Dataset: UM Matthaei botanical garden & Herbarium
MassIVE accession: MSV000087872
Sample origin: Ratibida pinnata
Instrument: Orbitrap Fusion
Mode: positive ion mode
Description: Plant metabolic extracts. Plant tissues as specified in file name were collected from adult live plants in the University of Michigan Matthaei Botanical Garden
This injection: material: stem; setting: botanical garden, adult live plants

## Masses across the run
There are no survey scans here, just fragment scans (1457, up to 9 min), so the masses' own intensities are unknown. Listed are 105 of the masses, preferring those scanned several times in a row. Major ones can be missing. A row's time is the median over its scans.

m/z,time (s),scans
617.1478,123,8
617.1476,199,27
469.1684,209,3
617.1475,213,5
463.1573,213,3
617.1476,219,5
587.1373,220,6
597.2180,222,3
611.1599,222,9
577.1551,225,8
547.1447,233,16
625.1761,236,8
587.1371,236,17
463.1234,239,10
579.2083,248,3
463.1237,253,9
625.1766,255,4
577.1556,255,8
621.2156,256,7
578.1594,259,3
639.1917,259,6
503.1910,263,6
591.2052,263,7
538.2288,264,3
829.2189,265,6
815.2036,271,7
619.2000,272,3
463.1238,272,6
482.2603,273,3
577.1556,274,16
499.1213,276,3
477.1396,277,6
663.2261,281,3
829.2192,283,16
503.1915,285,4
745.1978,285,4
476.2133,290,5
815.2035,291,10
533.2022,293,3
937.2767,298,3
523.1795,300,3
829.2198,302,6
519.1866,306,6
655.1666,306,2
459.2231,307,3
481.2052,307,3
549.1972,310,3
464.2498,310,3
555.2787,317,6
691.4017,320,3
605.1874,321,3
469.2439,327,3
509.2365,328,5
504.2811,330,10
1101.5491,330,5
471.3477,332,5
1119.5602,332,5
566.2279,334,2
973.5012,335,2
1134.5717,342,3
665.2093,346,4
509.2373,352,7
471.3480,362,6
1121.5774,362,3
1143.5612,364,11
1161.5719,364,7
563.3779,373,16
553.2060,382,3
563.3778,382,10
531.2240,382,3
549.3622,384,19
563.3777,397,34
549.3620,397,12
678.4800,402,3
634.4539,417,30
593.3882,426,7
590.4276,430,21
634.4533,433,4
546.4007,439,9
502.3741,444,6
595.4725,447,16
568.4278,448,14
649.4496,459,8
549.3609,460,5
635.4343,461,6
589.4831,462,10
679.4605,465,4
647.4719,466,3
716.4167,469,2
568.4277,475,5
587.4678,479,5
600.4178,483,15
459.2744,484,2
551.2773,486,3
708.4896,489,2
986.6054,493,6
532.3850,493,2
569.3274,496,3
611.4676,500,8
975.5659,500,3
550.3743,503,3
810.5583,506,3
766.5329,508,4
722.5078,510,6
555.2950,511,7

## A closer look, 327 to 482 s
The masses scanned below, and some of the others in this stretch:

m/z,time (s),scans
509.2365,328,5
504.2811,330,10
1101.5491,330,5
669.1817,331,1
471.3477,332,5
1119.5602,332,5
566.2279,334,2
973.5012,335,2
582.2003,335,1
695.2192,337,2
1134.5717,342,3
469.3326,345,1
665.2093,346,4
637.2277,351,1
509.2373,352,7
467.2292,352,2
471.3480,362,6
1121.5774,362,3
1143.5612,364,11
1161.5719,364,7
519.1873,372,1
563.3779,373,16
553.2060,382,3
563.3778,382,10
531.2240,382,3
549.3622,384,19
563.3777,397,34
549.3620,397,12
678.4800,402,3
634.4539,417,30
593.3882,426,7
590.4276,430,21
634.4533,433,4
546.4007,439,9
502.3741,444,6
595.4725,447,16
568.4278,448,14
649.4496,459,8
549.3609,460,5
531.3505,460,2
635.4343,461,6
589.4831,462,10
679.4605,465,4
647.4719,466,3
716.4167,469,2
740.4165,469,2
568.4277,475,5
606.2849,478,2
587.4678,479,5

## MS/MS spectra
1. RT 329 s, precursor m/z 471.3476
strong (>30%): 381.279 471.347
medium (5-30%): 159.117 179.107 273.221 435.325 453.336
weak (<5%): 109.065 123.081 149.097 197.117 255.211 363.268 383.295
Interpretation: The ion is C30H47O4+. (p = 1.00).
Annotated peaks:
- m/z 109.065 C7H9O+
- m/z 123.081 C8H11O+
- m/z 149.097 C10H13O+
- m/z 159.117 C12H15+
- m/z 179.107 C11H15O2+
- m/z 197.117 C11H17O3+
- m/z 255.211 C19H27+
- m/z 273.221 C19H29O+
- m/z 381.279 C26H37O2+ (loss of C4H10O2)
- m/z 435.325 C30H43O2+ (loss of 2 H2O)
- m/z 453.336 C30H45O3+ (loss of H2O)
- m/z 471.347 C30H47O4+ (precursor)

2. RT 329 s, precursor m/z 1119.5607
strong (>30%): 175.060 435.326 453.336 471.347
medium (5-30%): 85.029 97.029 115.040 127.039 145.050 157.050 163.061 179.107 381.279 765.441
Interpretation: The ion is C54H87O24+. (p = 0.99).
Annotated peaks:
- m/z 85.029 C4H5O2+
- m/z 97.029 C5H5O2+
- m/z 115.040 C5H7O3+
- m/z 127.039 C6H7O3+
- m/z 145.050 C6H9O4+
- m/z 157.050 C7H9O4+
- m/z 163.061 C6H11O5+
- m/z 175.060 C7H11O5+
- m/z 179.107 C11H15O2+
- m/z 381.279 C26H37O2+
- m/z 435.326 C30H43O2+
- m/z 453.336 C30H45O3+
- m/z 471.347 C30H47O4+
- m/z 765.441 C41H65O13+

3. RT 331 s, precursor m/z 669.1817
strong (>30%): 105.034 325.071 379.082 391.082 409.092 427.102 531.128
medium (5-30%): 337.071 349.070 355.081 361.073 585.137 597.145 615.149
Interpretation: Likely formula C33H32O15 ([M+H]+, ion C33H33O15+). (p = 1.00). Class: Flavonoids.
Annotated peaks:
- m/z 105.034 C7H5O+
- m/z 325.071 C18H13O6+
- m/z 337.071 C19H13O6+
- m/z 349.070 C20H13O6+
- m/z 355.081 C19H15O7+
- m/z 379.082 C21H15O7+
- m/z 391.082 C22H15O7+
- m/z 409.092 C22H17O8+
- m/z 427.102 C22H19O9+
- m/z 531.128 C29H23O10+
- m/z 615.149 C33H27O12+ (loss of 3 H2O)

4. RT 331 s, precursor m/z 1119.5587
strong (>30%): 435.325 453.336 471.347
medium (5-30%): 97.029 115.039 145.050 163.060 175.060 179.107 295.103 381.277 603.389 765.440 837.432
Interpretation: The ion is C54H87O24+. (p = 0.99).
Annotated peaks:
- m/z 97.029 C5H5O2+
- m/z 115.039 C5H7O3+
- m/z 145.050 C6H9O4+
- m/z 163.060 C6H11O5+
- m/z 175.060 C7H11O5+
- m/z 179.107 C11H15O2+
- m/z 295.103 C11H19O9+
- m/z 435.325 C30H43O2+
- m/z 453.336 C30H45O3+
- m/z 471.347 C30H47O4+
- m/z 765.440 C41H65O13+
- m/z 837.432 C36H69O21+

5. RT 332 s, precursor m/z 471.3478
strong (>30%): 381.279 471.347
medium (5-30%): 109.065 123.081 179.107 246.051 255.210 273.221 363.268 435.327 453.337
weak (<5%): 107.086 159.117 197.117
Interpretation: The ion is C30H47O4+. (p = 1.00).
Annotated peaks:
- m/z 107.086 C8H11+
- m/z 109.065 C7H9O+
- m/z 123.081 C8H11O+
- m/z 159.117 C12H15+
- m/z 179.107 C11H15O2+
- m/z 197.117 C11H17O3+
- m/z 255.210 C19H27+
- m/z 273.221 C19H29O+
- m/z 381.279 C26H37O2+ (loss of C4H10O2)
- m/z 435.327 C30H43O2+ (loss of 2 H2O)
- m/z 453.337 C30H45O3+ (loss of H2O)
- m/z 471.347 C30H47O4+ (precursor)

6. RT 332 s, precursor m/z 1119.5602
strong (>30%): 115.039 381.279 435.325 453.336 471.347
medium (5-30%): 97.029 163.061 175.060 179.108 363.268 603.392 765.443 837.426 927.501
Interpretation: The ion is C54H87O24+. (p = 0.99).
Annotated peaks:
- m/z 97.029 C5H5O2+
- m/z 115.039 C5H7O3+
- m/z 163.061 C6H11O5+
- m/z 175.060 C7H11O5+
- m/z 179.108 C11H15O2+
- m/z 363.268 C26H35O+
- m/z 381.279 C26H37O2+
- m/z 435.325 C30H43O2+
- m/z 453.336 C30H45O3+
- m/z 471.347 C30H47O4+
- m/z 765.443 C41H65O13+
- m/z 837.426 C43H65O16+
- m/z 927.501 C40H79O23+

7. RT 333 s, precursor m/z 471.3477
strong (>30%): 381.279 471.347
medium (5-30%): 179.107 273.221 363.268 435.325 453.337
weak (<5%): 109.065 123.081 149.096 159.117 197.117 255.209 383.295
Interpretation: The ion is C30H47O4+. (p = 1.00).
Annotated peaks:
- m/z 109.065 C7H9O+
- m/z 149.096 C10H13O+
- m/z 159.117 C12H15+
- m/z 179.107 C11H15O2+
- m/z 273.221 C19H29O+
- m/z 381.279 C26H37O2+ (loss of C4H10O2)
- m/z 435.325 C30H43O2+ (loss of 2 H2O)
- m/z 453.337 C30H45O3+ (loss of H2O)
- m/z 471.347 C30H47O4+ (precursor)

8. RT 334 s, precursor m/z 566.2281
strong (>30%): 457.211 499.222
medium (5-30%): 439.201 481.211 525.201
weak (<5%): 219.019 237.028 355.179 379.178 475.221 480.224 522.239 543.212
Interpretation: Ranked ion formulas (unconfirmed): C29H38NNaO7P+ 0.26; C24H42NO10P2+ 0.24. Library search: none.

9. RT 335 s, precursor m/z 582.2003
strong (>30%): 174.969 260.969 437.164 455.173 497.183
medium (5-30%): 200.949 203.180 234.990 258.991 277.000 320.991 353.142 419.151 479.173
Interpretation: No formula scored well. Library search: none.

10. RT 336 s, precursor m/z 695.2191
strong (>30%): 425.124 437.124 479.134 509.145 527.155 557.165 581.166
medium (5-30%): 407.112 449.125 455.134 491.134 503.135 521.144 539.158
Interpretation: Likely formula C32H38O17 ([M+H]+, ion C32H39O17+). This scan alone may not settle the call. (p = 0.71).
Annotated peaks:
- m/z 407.112 C23H19O7+
- m/z 425.124 C23H21O8+
- m/z 437.124 C24H21O8+
- m/z 455.134 C24H23O9+
- m/z 527.155 C27H27O11+
- m/z 557.165 C28H29O12+
- m/z 581.166 C30H29O12+

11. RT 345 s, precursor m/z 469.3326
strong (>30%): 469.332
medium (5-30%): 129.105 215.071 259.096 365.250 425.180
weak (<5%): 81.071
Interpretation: Tentative composition C30H45O4+. This scan alone may not settle the call. (p = 0.88).
Annotated peaks:
- m/z 81.071 C6H9+
- m/z 215.071 C13H11O3+
- m/z 259.096 C15H15O4+
- m/z 469.332 C30H45O4+ (precursor)

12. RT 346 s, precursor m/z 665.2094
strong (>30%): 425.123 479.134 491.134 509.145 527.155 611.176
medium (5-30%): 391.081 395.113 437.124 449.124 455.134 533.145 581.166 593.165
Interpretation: Likely formula C31H36O16 ([M+H]+, ion C31H37O16+). (p = 0.81).
Annotated peaks:
- m/z 395.113 C22H19O7+
- m/z 425.123 C23H21O8+
- m/z 437.124 C24H21O8+
- m/z 455.134 C24H23O9+
- m/z 527.155 C27H27O11+
- m/z 533.145 C29H25O10+
- m/z 581.166 C30H29O12+
- m/z 593.165 C31H29O12+
- m/z 611.176 C31H31O13+ (loss of 3 H2O)

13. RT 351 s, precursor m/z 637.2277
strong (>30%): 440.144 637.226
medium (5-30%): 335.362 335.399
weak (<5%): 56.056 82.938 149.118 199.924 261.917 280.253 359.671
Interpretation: Tentative composition C32H38NaO12+. This scan alone may not settle the call.

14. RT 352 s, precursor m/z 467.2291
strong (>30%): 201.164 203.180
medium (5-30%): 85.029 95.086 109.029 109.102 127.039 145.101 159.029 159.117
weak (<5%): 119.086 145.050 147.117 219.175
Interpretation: Tentative composition C24H35O9+. This scan alone may not settle the call. (p = 0.88).
Annotated peaks:
- m/z 85.029 C4H5O2+
- m/z 95.086 C7H11+
- m/z 109.029 C6H5O2+
- m/z 109.102 C8H13+
- m/z 119.086 C9H11+
- m/z 127.039 C6H7O3+
- m/z 145.050 C6H9O4+
- m/z 145.101 C11H13+
- m/z 147.117 C11H15+
- m/z 159.029 C6H7O5+
- m/z 159.117 C12H15+
- m/z 201.164 C15H21+
- m/z 203.180 C15H23+
- m/z 219.175 C15H23O+

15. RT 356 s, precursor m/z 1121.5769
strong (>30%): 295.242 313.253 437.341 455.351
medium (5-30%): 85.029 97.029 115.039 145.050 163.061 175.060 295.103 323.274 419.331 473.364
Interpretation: Tentative composition C54H89O24+. (p = 0.63).
Annotated peaks:
- m/z 85.029 C4H5O2+
- m/z 97.029 C5H5O2+
- m/z 115.039 C5H7O3+
- m/z 145.050 C6H9O4+
- m/z 163.061 C6H11O5+
- m/z 175.060 C7H11O5+
- m/z 295.103 C11H19O9+
- m/z 295.242 C22H31+
- m/z 313.253 C22H33O+
- m/z 323.274 C24H35+
- m/z 419.331 C30H43O+
- m/z 437.341 C30H45O2+
- m/z 455.351 C30H47O3+
- m/z 473.364 C30H49O4+

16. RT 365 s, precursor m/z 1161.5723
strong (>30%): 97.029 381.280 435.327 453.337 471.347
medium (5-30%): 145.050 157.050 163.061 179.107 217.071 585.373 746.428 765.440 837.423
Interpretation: Tentative composition C56H89O25+. (p = 0.63).
Annotated peaks:
- m/z 97.029 C5H5O2+
- m/z 145.050 C6H9O4+
- m/z 157.050 C7H9O4+
- m/z 163.061 C6H11O5+
- m/z 179.107 C11H15O2+
- m/z 217.071 C9H13O6+
- m/z 381.280 C26H37O2+
- m/z 435.327 C30H43O2+
- m/z 453.337 C30H45O3+
- m/z 471.347 C30H47O4+
- m/z 765.440 C41H65O13+

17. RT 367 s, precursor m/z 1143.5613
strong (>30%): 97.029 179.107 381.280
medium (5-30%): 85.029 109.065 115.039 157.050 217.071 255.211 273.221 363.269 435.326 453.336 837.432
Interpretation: The ion is C54H88NaO24+. This scan alone may not settle the call. (p = 0.94).
Annotated peaks:
- m/z 85.029 C4H5O2+
- m/z 97.029 C5H5O2+
- m/z 109.065 C7H9O+
- m/z 115.039 C5H7O3+
- m/z 157.050 C7H9O4+
- m/z 179.107 C11H15O2+
- m/z 217.071 C9H13O6+
- m/z 255.211 C19H27+
- m/z 273.221 C19H29O+
- m/z 363.269 C26H35O+
- m/z 381.280 C26H37O2+
- m/z 435.326 C30H43O2+

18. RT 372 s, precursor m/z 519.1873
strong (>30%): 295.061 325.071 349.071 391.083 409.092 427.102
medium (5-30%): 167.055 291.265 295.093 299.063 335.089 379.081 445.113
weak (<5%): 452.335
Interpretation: Likely formula C26H30O11 ([M+H]+, ion C26H31O11+). Much of the strong signal is not assigned to this ion.

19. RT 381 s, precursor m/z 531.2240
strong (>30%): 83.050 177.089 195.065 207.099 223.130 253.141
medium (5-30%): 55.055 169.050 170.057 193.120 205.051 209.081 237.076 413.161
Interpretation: Fragments with one fitting formula: 169.050 C8H9O4+, 83.050 C5H7O+. No formula scored well. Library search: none.

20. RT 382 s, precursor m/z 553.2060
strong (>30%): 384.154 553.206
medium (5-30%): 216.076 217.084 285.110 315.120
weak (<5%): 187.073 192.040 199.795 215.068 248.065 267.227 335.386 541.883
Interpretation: Ranked ion formulas (unconfirmed): C28H34NaO10+ 0.10. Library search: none.

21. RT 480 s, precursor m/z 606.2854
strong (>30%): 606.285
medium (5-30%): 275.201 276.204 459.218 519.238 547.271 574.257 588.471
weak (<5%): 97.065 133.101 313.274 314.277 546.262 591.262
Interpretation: Fragments with one fitting formula: 133.101 C10H13+, 97.065 C6H9O+. No formula scored well. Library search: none.

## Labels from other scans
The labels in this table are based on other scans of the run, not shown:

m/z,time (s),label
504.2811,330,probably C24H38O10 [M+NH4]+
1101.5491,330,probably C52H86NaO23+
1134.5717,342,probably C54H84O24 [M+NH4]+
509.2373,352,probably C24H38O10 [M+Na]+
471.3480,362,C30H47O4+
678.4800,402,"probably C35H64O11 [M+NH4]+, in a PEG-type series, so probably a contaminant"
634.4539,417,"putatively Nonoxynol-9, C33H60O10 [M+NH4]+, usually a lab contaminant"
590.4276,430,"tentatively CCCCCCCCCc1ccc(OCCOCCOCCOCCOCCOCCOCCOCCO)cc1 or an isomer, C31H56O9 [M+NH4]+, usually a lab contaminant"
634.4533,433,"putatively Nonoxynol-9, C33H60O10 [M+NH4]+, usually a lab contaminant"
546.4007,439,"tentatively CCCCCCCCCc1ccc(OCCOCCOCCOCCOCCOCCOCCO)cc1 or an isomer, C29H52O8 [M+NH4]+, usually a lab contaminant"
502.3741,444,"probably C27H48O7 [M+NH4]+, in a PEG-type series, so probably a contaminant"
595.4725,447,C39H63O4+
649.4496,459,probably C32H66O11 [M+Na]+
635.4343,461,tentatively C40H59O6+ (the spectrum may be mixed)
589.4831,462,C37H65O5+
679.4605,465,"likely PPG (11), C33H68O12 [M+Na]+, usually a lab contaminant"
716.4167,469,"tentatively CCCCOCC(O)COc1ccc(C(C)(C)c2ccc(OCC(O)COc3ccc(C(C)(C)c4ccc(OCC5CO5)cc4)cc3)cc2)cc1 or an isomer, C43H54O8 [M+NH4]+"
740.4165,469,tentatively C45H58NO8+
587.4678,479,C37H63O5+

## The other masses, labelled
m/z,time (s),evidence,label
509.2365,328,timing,probably [M+Na]+ of the molecule that gives 504.2811 (C24H38O10)
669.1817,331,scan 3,probably C33H32O15 [M+H]+
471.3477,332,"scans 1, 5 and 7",C30H47O4+
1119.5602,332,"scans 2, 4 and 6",C54H87O24+
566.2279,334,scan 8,no label
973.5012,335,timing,probably [2M+H]+ of the molecule that gives 504.2811 (C24H38O10)
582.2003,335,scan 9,no label
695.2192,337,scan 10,probably C32H38O17 [M+H]+
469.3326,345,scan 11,tentatively C30H45O4+
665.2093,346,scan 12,probably C31H36O16 [M+H]+
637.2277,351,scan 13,tentatively C32H38NaO12+
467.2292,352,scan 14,tentatively C24H35O9+
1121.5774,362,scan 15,tentatively C54H89O24+
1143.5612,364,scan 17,probably C54H88NaO24+
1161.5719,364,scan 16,tentatively C56H89O25+
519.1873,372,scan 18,probably C26H30O11 [M+H]+ (the spectrum may be mixed)
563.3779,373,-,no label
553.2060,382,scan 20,no label
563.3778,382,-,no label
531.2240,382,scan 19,no label
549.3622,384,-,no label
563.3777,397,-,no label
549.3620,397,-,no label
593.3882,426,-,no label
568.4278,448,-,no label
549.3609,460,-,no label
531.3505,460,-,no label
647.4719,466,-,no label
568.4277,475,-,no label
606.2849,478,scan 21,no label

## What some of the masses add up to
- At 330 s, 3 masses probably come from one molecule, C24H38O10: 504.2811 [M+NH4]+, 509.2365 [M+Na]+ and 973.5012 [2M+H]+.